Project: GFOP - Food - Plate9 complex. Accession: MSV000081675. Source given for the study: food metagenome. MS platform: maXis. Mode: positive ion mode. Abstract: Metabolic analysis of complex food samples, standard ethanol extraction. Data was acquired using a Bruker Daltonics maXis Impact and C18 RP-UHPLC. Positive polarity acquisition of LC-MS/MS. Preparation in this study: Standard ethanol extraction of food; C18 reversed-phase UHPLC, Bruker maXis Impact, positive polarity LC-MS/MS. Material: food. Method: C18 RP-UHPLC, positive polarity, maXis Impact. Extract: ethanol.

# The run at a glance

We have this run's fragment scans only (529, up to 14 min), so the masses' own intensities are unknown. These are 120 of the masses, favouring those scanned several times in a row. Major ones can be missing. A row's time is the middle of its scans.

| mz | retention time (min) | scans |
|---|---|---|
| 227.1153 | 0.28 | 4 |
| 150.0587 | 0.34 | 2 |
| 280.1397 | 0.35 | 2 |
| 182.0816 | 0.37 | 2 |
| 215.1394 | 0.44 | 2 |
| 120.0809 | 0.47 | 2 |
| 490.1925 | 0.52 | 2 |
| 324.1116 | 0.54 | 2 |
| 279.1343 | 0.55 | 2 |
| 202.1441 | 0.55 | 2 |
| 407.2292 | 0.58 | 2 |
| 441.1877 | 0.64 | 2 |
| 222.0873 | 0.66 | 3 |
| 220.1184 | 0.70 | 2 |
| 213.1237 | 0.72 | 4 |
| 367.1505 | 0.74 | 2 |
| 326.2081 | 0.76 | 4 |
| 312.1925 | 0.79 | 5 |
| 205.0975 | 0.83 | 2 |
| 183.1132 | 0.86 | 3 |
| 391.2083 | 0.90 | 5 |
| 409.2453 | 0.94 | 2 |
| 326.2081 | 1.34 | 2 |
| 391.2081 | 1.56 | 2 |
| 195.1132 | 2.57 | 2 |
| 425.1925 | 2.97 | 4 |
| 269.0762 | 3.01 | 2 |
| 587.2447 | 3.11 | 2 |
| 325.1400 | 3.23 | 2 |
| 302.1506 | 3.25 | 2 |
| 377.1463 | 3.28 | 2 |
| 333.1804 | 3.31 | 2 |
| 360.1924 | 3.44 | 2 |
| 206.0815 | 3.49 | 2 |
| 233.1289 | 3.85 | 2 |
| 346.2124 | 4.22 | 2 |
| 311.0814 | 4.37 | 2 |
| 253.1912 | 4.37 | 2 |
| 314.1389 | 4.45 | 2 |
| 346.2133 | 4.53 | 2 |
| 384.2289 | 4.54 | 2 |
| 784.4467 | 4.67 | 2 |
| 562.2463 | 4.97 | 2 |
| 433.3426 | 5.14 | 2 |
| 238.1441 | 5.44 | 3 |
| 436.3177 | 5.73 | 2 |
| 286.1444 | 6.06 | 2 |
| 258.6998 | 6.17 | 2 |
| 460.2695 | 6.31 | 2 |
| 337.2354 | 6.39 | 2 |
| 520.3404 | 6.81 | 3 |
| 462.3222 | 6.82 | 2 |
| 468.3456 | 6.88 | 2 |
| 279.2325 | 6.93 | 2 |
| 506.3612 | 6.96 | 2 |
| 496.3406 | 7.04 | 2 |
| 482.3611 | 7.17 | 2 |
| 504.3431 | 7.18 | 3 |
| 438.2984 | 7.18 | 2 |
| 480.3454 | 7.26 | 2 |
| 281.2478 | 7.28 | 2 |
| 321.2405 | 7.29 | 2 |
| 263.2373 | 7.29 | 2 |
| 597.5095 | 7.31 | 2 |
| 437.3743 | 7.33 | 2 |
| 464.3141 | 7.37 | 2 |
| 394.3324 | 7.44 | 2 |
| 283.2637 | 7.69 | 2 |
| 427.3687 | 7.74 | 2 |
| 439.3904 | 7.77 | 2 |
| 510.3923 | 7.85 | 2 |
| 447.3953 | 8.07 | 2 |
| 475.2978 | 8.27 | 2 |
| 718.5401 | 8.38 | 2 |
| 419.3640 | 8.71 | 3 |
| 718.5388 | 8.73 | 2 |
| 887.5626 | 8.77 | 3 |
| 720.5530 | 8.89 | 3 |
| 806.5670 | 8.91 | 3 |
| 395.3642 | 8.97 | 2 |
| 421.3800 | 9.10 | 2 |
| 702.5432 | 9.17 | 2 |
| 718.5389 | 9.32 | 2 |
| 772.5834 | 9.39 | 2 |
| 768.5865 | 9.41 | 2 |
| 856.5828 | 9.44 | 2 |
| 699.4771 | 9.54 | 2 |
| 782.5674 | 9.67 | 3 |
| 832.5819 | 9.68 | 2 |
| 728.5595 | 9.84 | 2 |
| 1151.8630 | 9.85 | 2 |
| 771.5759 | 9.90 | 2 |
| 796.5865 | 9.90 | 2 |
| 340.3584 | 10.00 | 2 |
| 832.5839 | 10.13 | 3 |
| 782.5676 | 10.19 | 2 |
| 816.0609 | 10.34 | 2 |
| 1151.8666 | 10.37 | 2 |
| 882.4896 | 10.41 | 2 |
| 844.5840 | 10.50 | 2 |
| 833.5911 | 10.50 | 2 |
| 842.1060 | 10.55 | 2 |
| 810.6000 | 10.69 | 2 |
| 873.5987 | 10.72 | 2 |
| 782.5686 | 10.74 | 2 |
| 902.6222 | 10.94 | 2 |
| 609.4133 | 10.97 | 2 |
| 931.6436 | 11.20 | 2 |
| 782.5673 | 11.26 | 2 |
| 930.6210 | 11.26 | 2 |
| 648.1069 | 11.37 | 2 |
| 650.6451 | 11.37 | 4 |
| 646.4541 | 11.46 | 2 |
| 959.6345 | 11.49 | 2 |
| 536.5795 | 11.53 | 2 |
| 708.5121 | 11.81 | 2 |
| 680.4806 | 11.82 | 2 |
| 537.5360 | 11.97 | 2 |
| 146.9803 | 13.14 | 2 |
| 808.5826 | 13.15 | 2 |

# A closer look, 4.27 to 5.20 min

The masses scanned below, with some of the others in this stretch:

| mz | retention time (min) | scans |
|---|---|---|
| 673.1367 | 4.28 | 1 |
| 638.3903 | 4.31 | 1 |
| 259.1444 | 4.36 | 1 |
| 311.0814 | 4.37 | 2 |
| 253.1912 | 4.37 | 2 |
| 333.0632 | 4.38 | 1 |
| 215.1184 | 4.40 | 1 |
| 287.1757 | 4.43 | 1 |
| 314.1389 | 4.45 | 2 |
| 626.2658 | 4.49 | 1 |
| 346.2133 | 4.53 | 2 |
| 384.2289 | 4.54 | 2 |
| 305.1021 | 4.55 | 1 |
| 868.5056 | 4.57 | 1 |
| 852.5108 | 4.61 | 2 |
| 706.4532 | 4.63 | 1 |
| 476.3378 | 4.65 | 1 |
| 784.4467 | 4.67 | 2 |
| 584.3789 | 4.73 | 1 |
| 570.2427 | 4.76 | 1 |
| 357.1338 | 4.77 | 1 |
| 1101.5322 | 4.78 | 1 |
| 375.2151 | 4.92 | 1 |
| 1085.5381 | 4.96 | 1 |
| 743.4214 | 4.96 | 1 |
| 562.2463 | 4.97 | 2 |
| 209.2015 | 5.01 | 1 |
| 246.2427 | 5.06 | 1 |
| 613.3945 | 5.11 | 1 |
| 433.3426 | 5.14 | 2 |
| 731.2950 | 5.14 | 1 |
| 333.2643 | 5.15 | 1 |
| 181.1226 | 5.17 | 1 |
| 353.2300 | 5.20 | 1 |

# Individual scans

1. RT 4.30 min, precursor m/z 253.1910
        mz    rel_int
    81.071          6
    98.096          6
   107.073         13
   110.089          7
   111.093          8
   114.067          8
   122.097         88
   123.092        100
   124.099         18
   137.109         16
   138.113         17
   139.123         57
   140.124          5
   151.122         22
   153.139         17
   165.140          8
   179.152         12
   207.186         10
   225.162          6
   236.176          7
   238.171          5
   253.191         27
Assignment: Ion C14H25N2O2+, likely [M+H]+ of C14H24N2O2; structure open. Confidence 0.74. Likely class: Carboxylic acids and derivatives.
Assigned peaks:
- 253.191: C14H25N2O2+ precursor
- 207.186: C13H23N2+
- 165.140: C10H17N2+
- 153.139: C9H17N2+
- 151.122: C9H15N2+
- 139.123: C8H15N2+
- 123.092: C7H11N2+
- 122.097: C8H12N+
- 107.073: C7H9N+•
- 98.096: C6H12N+
- 81.071: C6H9+

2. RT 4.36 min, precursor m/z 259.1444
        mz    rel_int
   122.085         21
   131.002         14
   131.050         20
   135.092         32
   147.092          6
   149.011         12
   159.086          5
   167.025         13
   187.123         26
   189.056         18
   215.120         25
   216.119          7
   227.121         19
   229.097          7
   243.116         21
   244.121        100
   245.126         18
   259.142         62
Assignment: Low-mass fragments fit 147.092 C9H11N2+, 135.092 C8H11N2+. Tentative formulas, best first: C15H19N2O2+ 0.25. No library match.

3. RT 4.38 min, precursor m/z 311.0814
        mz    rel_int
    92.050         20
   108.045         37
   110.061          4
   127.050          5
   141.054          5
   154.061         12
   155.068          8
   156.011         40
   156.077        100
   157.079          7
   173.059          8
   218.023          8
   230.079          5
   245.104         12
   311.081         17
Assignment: [M+H]+ of C12H14N4O4S, probably Sulfadimethoxine, COc1cc(NS(=O)(=O)c2ccc(N)cc2)nc(OC)n1. Confidence 0.79. Likely class: Benzene and substituted derivatives.
Ranked candidates for C12H14N4O4S [M+H]+:
- Sulfadimethoxine, COc1cc(NS(=O)(=O)c2ccc(N)cc2)nc(OC)n1: 0.79
- sulphamoprine, COc1cc(OC)nc(NS(=O)(=O)c2ccc(N)cc2)n1: 0.09
- Sulfadoxine, COc1ncnc(NS(=O)(=O)c2ccc(N)cc2)c1OC: 0.05
- not listed: 0.07
Assigned peaks:
- 311.081: C12H15N4O4S+ precursor
- 245.104: C12H13N4O2+
- 218.023: C6H8N3O4S+ (piece *S(=O)(=O)Nc1cc(OC)nc(OC)n1)
- 156.077: C6H10N3O2+ (piece *Nc1cc(OC)nc(OC)n1)
- 156.011: C6H6NO2S+ (piece *S(=O)(=O)c1ccc(N)cc1)
- 154.061: C6H8N3O2+ (piece *Nc1cc(OC)nc(OC)n1)
- 127.050: C5H7N2O2+
- 108.045: C6H6NO+
- 92.050: C6H6N+ (piece *c1ccc(N)cc1)

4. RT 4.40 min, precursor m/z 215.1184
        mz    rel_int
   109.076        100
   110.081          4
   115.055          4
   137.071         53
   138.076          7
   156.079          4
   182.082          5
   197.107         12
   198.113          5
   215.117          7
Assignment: The ion is C13H15N2O+. Confidence 1.00.
Assigned peaks:
- 215.117: C13H15N2O+ precursor
- 197.107: C13H13N2+
- 137.071: C7H9N2O+
- 115.055: C9H7+
- 109.076: C6H9N2+

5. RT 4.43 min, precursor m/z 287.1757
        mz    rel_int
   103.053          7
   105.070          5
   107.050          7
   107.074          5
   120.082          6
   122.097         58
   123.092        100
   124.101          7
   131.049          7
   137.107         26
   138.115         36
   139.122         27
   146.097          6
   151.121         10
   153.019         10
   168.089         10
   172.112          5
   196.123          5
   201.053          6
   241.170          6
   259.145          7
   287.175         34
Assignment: Ion C17H23N2O2+, likely [M+H]+ of C17H22N2O2; structure open. Confidence 0.83.
Assigned peaks:
- 287.175: C17H23N2O2+ precursor
- 259.145: C15H19N2O2+
- 241.170: C16H21N2+
- 172.112: C12H14N+
- 146.097: C10H12N+
- 139.122: C8H15N2+
- 137.107: C8H13N2+
- 131.049: C9H7O+
- 123.092: C7H11N2+
- 122.097: C8H12N+
- 120.082: C8H10N+
- 107.050: C7H7O+
- 105.070: C8H9+

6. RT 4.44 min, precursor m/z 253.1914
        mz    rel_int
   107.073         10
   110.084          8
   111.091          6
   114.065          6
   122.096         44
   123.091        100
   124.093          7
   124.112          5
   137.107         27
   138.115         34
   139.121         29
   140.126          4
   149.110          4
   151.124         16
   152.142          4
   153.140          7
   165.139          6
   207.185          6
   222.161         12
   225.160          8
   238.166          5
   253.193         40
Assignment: Ion C14H25N2O2+, likely [M+H]+ of C14H24N2O2; structure open. Confidence 0.73. Likely class: Carboxylic acids and derivatives.
Assigned peaks:
- 253.193: C14H25N2O2+ precursor
- 225.160: C12H21N2O2+
- 207.185: C13H23N2+
- 165.139: C10H17N2+
- 151.124: C9H15N2+
- 137.107: C8H13N2+
- 124.112: C8H14N+
- 123.091: C7H11N2+
- 122.096: C8H12N+
- 107.073: C7H9N+•

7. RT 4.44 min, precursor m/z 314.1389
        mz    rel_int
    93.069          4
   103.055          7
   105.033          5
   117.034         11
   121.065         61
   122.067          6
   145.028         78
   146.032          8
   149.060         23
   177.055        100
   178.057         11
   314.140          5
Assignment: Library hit: feruloyltyramine; C18H19NO4; [M+H]+; COc1cc(C=CC(O)=NCCc2ccc(O)cc2)ccc1O. A positional isomer or stereoisomer could give the same spectrum. Belongs to Benzenoids / Phenols.
Assigned peaks:
- 314.140: C18H20NO4+ precursor
- 177.055: C10H9O3+
- 149.060: C9H9O2+ (piece *C=Cc1ccc(O)c(OC)c1)
- 145.028: C9H5O2+
- 121.065: C8H9O+ (piece *CCc1ccc(O)cc1)
- 117.034: C8H5O+
- 93.069: C7H9+

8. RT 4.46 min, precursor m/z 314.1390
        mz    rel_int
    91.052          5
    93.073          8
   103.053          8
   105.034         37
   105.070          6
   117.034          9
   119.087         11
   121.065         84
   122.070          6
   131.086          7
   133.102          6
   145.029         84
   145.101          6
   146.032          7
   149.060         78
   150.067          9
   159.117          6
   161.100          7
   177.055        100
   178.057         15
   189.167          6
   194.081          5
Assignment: The ion is C18H20NO4+. Confidence 1.00. Likely class: Phenols.
Assigned peaks:
- 194.081: C10H12NO3+
- 177.055: C10H9O3+
- 159.117: C12H15+
- 149.060: C9H9O2+
- 145.101: C11H13+
- 145.029: C9H5O2+
- 133.102: C10H13+
- 131.086: C10H11+
- 121.065: C8H9O+
- 119.087: C9H11+
- 117.034: C8H5O+
- 105.070: C8H9+
- 105.034: C7H5O+

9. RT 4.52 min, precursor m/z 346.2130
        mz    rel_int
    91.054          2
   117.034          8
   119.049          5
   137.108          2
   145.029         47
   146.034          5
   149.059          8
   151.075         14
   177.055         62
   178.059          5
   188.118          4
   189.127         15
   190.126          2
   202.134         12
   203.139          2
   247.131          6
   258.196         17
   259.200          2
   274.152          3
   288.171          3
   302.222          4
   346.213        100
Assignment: Best formula C19H27N3O3 as [M+H]+; not identified further.
Assigned peaks:
- 346.213: C19H28N3O3+ precursor
- 302.222: C18H28N3O+
- 288.171: C16H22N3O2+
- 258.196: C16H24N3+
- 202.134: C12H16N3+
- 189.127: C13H17O+
- 188.118: C11H14N3+
- 177.055: C10H9O3+
- 151.075: C9H11O2+
- 149.059: C9H9O2+
- 145.029: C9H5O2+
- 119.049: C8H7O+
- 117.034: C8H5O+

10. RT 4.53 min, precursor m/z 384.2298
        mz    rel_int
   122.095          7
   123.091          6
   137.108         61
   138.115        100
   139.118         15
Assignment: Low-mass fragments fit 137.108 C8H13N2+, 123.091 C7H11N2+. No confident formula. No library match.

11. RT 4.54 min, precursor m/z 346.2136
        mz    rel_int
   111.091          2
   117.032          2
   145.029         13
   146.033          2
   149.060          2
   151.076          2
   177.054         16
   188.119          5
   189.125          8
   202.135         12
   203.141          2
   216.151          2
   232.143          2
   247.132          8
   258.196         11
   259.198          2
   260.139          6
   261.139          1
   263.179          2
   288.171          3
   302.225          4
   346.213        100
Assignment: Tentative formulas, best first: C19H28N3O3+ 0.52. If right, neutral C19H27N3O3, [M+H]+. Assuming C19H28N3O3+: peaks explained: 288.171 C16H22N3O2+, 261.139 C18H17N2+, 260.139 C14H18N3O2+, 202.135 C12H16N3+, 188.119 C11H14N3+, 177.054 C10H9O3+, 151.076 C9H11O2+, 149.060 C9H9O2+, 145.029 C9H5O2+, 111.091 C6H11N2+. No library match.

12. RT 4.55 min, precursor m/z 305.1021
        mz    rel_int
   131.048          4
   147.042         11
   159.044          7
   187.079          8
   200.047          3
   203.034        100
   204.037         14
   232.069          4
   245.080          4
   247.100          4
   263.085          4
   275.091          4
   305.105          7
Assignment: No confident formula. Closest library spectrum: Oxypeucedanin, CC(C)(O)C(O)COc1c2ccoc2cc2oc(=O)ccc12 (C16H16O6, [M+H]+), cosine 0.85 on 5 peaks; too weak to name it.

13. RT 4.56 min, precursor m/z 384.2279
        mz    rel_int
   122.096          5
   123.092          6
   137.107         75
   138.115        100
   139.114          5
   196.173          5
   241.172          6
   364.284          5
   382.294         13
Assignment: Low-mass fragments fit 137.107 C8H13N2+, 123.092 C7H11N2+, 122.096 C8H12N+. Tentative formulas, best first: C22H30N3O3+ 0.13. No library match.

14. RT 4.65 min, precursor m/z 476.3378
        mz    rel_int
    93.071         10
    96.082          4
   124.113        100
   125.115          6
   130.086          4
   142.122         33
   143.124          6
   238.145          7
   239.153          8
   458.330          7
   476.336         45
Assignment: Ion C28H46NO5+, likely [M+H]+ of C28H45NO5; structure open. Confidence 0.75.
Assigned peaks:
- 476.336: C28H46NO5+ precursor
- 142.122: C8H16NO+
- 124.113: C8H14N+
- 93.071: C7H9+

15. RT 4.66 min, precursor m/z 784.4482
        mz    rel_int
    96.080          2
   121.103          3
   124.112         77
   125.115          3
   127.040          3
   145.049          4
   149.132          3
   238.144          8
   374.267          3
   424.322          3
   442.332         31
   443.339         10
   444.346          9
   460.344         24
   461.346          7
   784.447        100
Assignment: Losses from the precursor: C12H20O10 to 460.344. Low-mass fragments fit 124.112 C8H14N+. No confident formula. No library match.

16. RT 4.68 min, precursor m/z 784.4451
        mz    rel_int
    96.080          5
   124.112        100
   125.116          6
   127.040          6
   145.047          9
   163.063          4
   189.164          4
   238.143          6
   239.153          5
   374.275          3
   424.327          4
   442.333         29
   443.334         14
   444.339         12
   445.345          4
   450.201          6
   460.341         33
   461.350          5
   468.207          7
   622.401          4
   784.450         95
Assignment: Losses from the precursor: C12H20O10 to 460.341. Low-mass fragments fit 127.040 C6H7O3+, 124.112 C8H14N+. No confident formula. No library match.

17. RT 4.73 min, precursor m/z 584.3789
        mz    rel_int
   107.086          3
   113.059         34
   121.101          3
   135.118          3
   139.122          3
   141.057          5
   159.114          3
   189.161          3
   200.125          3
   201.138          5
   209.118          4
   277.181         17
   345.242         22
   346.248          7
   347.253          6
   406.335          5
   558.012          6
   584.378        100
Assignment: Low-mass fragments fit 121.101 C9H13+, 107.086 C8H11+. No confident formula. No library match.

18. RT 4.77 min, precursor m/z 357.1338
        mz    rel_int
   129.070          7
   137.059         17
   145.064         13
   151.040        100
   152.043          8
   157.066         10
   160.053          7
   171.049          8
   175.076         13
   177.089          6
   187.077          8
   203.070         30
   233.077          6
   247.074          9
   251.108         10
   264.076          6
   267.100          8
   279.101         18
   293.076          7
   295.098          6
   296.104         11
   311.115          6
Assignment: The ion is C20H21O6+. Confidence 1.00.
Assigned peaks:
- 296.104: C18H16O4+•
- 295.098: C18H15O4+
- 279.101: C18H15O3+
- 251.108: C17H15O2+
- 203.070: C12H11O3+
- 175.076: C11H11O2+
- 157.066: C11H9O+
- 151.040: C8H7O3+
- 137.059: C8H9O2+
- 129.070: C10H9+

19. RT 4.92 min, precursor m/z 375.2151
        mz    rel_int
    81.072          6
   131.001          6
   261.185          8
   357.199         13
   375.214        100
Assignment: Ion C20H32NaO5+, likely [M+Na]+ of C20H32O5; structure open.

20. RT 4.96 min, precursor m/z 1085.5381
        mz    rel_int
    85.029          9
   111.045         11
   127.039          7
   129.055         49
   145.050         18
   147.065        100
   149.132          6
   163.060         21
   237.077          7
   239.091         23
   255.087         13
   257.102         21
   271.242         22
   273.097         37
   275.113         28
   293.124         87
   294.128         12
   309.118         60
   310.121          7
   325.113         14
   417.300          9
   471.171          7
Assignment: [M+H]+, C50H84O25, C=CC(C)(CCC=C(C)CCC=C(C)CCC=C(C)COC1OC(C)C(O)C(OC2OC(COC3OC(C)C(O)C(O)C3O)C(O)C(O)C2O)C1O)OC1OC(CO)C(O)C(O)C1OC1OC(CO)C(O)C(O)C1O, Capsianoside ii [level 2] Regioisomers cannot be ruled out by MS2. Class: Lipids and lipid-like molecules > Prenol lipids.
Assigned peaks:
- 471.171: C18H31O14+
- 417.300: C26H41O4+
- 325.113: C12H21O10+
- 309.118: C12H21O9+
- 293.124: C12H21O8+
- 275.113: C12H19O7+
- 273.097: C12H17O7+
- 271.242: C20H31+
- 257.102: C12H17O6+
- 255.087: C12H15O6+
- 239.091: C12H15O5+
- 237.077: C12H13O5+
- 163.060: C6H11O5+
- 149.132: C11H17+
- 147.065: C6H11O4+
- 145.050: C6H9O4+
- 129.055: C6H9O3+
- 127.039: C6H7O3+
- 111.045: C6H7O2+
- 85.029: C4H5O2+

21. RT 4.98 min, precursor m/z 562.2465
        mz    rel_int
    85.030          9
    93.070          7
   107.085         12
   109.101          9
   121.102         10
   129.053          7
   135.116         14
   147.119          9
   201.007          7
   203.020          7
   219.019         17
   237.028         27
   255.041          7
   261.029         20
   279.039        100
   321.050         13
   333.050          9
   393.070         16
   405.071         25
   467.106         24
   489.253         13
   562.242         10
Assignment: Low-mass fragments fit 109.101 C8H13+, 107.085 C8H11+, 93.070 C7H9+. No confident formula. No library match.

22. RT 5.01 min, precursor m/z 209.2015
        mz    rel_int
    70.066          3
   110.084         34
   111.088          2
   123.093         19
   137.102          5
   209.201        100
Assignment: Ion C13H25N2+, likely [M+H]+ of C13H24N2; structure open. Confidence 0.90.
Ranked candidates for C13H24N2 [M+H]+:
- 1-methyl-4-(4-methyloctan-4-yl)imidazole, CCCCC(C)(CCC)c1cn(C)cn1: 0.10
- C=CN1CCN=C1CCCCCCCC (in silico): 0.09
- 4,5-dimethyl-2-(2,4,4-trimethylpentyl)-1H-imidazole, Cc1nc(CC(C)CC(C)(C)C)[nH]c1C: 0.04
- not listed: 0.77

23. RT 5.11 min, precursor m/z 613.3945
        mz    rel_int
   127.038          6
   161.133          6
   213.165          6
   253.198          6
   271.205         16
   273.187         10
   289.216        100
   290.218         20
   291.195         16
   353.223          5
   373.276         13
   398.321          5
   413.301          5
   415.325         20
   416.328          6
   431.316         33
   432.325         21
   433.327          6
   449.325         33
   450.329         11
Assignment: Ion formula probably C33H57O10+. Confidence 0.60.
Assigned peaks:
- 449.325: C27H45O5+
- 432.325: C27H44O4+•
- 431.316: C27H43O4+
- 373.276: C24H37O3+
- 291.195: C18H27O3+
- 289.216: C19H29O2+
- 271.205: C19H27O+
- 213.165: C16H21+
- 161.133: C12H17+

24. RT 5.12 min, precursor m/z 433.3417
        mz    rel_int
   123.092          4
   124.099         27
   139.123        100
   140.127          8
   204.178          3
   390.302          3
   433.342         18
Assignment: Low-mass fragments fit 139.123 C8H15N2+. Tentative formulas, best first: C26H45N2O3+ 0.31. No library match.

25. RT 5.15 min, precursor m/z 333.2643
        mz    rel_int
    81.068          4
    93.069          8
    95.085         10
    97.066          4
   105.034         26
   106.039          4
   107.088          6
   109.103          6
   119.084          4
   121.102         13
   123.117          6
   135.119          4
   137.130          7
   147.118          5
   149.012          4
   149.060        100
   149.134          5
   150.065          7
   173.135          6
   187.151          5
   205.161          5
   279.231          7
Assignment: Tentative formulas, best first: C18H37O5+ 0.62. If right, neutral C18H36O5, [M+H]+. Assuming C18H37O5+: fragment formulas: 147.118 C11H15+, 123.117 C9H15+, 121.102 C9H13+, 105.034 C7H5O+, 95.085 C7H11+, 93.069 C7H9+. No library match.

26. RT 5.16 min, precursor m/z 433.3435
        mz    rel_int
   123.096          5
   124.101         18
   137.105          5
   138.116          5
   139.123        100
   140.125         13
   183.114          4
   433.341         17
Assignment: Low-mass fragments fit 139.123 C8H15N2+. Tentative formulas, best first: C26H45N2O3+ 0.21. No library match.

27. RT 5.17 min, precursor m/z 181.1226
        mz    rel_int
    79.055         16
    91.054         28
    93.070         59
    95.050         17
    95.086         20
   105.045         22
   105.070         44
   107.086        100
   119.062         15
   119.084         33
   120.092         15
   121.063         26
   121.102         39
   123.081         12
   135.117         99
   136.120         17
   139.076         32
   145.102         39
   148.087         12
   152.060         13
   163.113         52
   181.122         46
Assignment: [M+H]+ of C11H16O2, probably Dihydroactinidiolide, CC1(C)CCCC2(C)OC(=O)C=C12. Confidence 0.80. Likely class: Benzofurans.
Ranked candidates for C11H16O2 [M+H]+:
- Dihydroactinidiolide, CC1(C)CCCC2(C)OC(=O)C=C12: 0.80
- not listed: 0.20
Assigned peaks:
- 181.122: C11H17O2+ precursor
- 163.113: C11H15O+
- 145.102: C11H13+
- 139.076: C8H11O2+
- 135.117: C10H15+
- 123.081: C8H11O+
- 121.102: C9H13+
- 107.086: C8H11+
- 105.070: C8H9+
- 95.086: C7H11+
- 95.050: C6H7O+
- 93.070: C7H9+
- 91.054: C7H7+
- 79.055: C6H7+

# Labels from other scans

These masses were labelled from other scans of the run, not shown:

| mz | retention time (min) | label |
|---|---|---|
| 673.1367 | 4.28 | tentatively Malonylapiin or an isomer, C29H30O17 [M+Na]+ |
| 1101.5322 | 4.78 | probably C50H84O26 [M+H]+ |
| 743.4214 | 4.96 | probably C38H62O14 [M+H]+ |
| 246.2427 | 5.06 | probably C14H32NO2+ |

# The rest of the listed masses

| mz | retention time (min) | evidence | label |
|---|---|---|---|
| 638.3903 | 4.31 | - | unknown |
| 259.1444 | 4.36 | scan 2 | unknown |
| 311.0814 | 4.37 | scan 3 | likely Sulfadimethoxine, C12H14N4O4S [M+H]+, often an added standard |
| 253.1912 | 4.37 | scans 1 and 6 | probably C14H24N2O2 [M+H]+ |
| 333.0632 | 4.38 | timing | probably [M+Na]+ of the molecule that gives 311.0814 (likely Sulfadimethoxine), often an added standard |
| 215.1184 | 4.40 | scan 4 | C13H15N2O+ |
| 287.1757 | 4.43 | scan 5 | probably C17H22N2O2 [M+H]+ |
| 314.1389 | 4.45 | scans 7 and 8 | putatively feruloyltyramine, C18H19NO4 [M+H]+ |
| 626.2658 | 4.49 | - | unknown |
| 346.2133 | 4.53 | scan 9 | probably C19H27N3O3 [M+H]+ |
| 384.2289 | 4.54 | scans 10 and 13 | unknown |
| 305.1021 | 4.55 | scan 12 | unknown |
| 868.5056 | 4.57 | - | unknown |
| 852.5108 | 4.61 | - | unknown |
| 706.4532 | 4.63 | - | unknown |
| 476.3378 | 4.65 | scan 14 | probably C28H45NO5 [M+H]+ |
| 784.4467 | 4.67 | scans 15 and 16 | unknown |
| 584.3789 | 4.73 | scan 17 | unknown |
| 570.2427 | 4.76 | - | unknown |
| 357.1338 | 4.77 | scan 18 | C20H21O6+ |
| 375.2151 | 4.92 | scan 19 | probably C20H32O5 [M+Na]+ |
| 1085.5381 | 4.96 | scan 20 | putatively Capsianoside ii or an isomer, C50H84O25 [M+H]+ |
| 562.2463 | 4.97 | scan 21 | unknown |
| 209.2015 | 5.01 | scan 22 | probably C13H24N2 [M+H]+ |
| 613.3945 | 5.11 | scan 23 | tentatively C33H57O10+ |
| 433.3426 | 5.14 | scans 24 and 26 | unknown |
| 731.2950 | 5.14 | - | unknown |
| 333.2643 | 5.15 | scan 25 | unknown |
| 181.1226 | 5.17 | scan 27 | likely Dihydroactinidiolide, C11H16O2 [M+H]+ |
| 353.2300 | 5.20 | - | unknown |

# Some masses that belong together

- At 4.37 min, 2 masses probably come from one molecule, likely Sulfadimethoxine (C12H14N4O4S), often an added standard: 311.0814 [M+H]+ and 333.0632 [M+Na]+.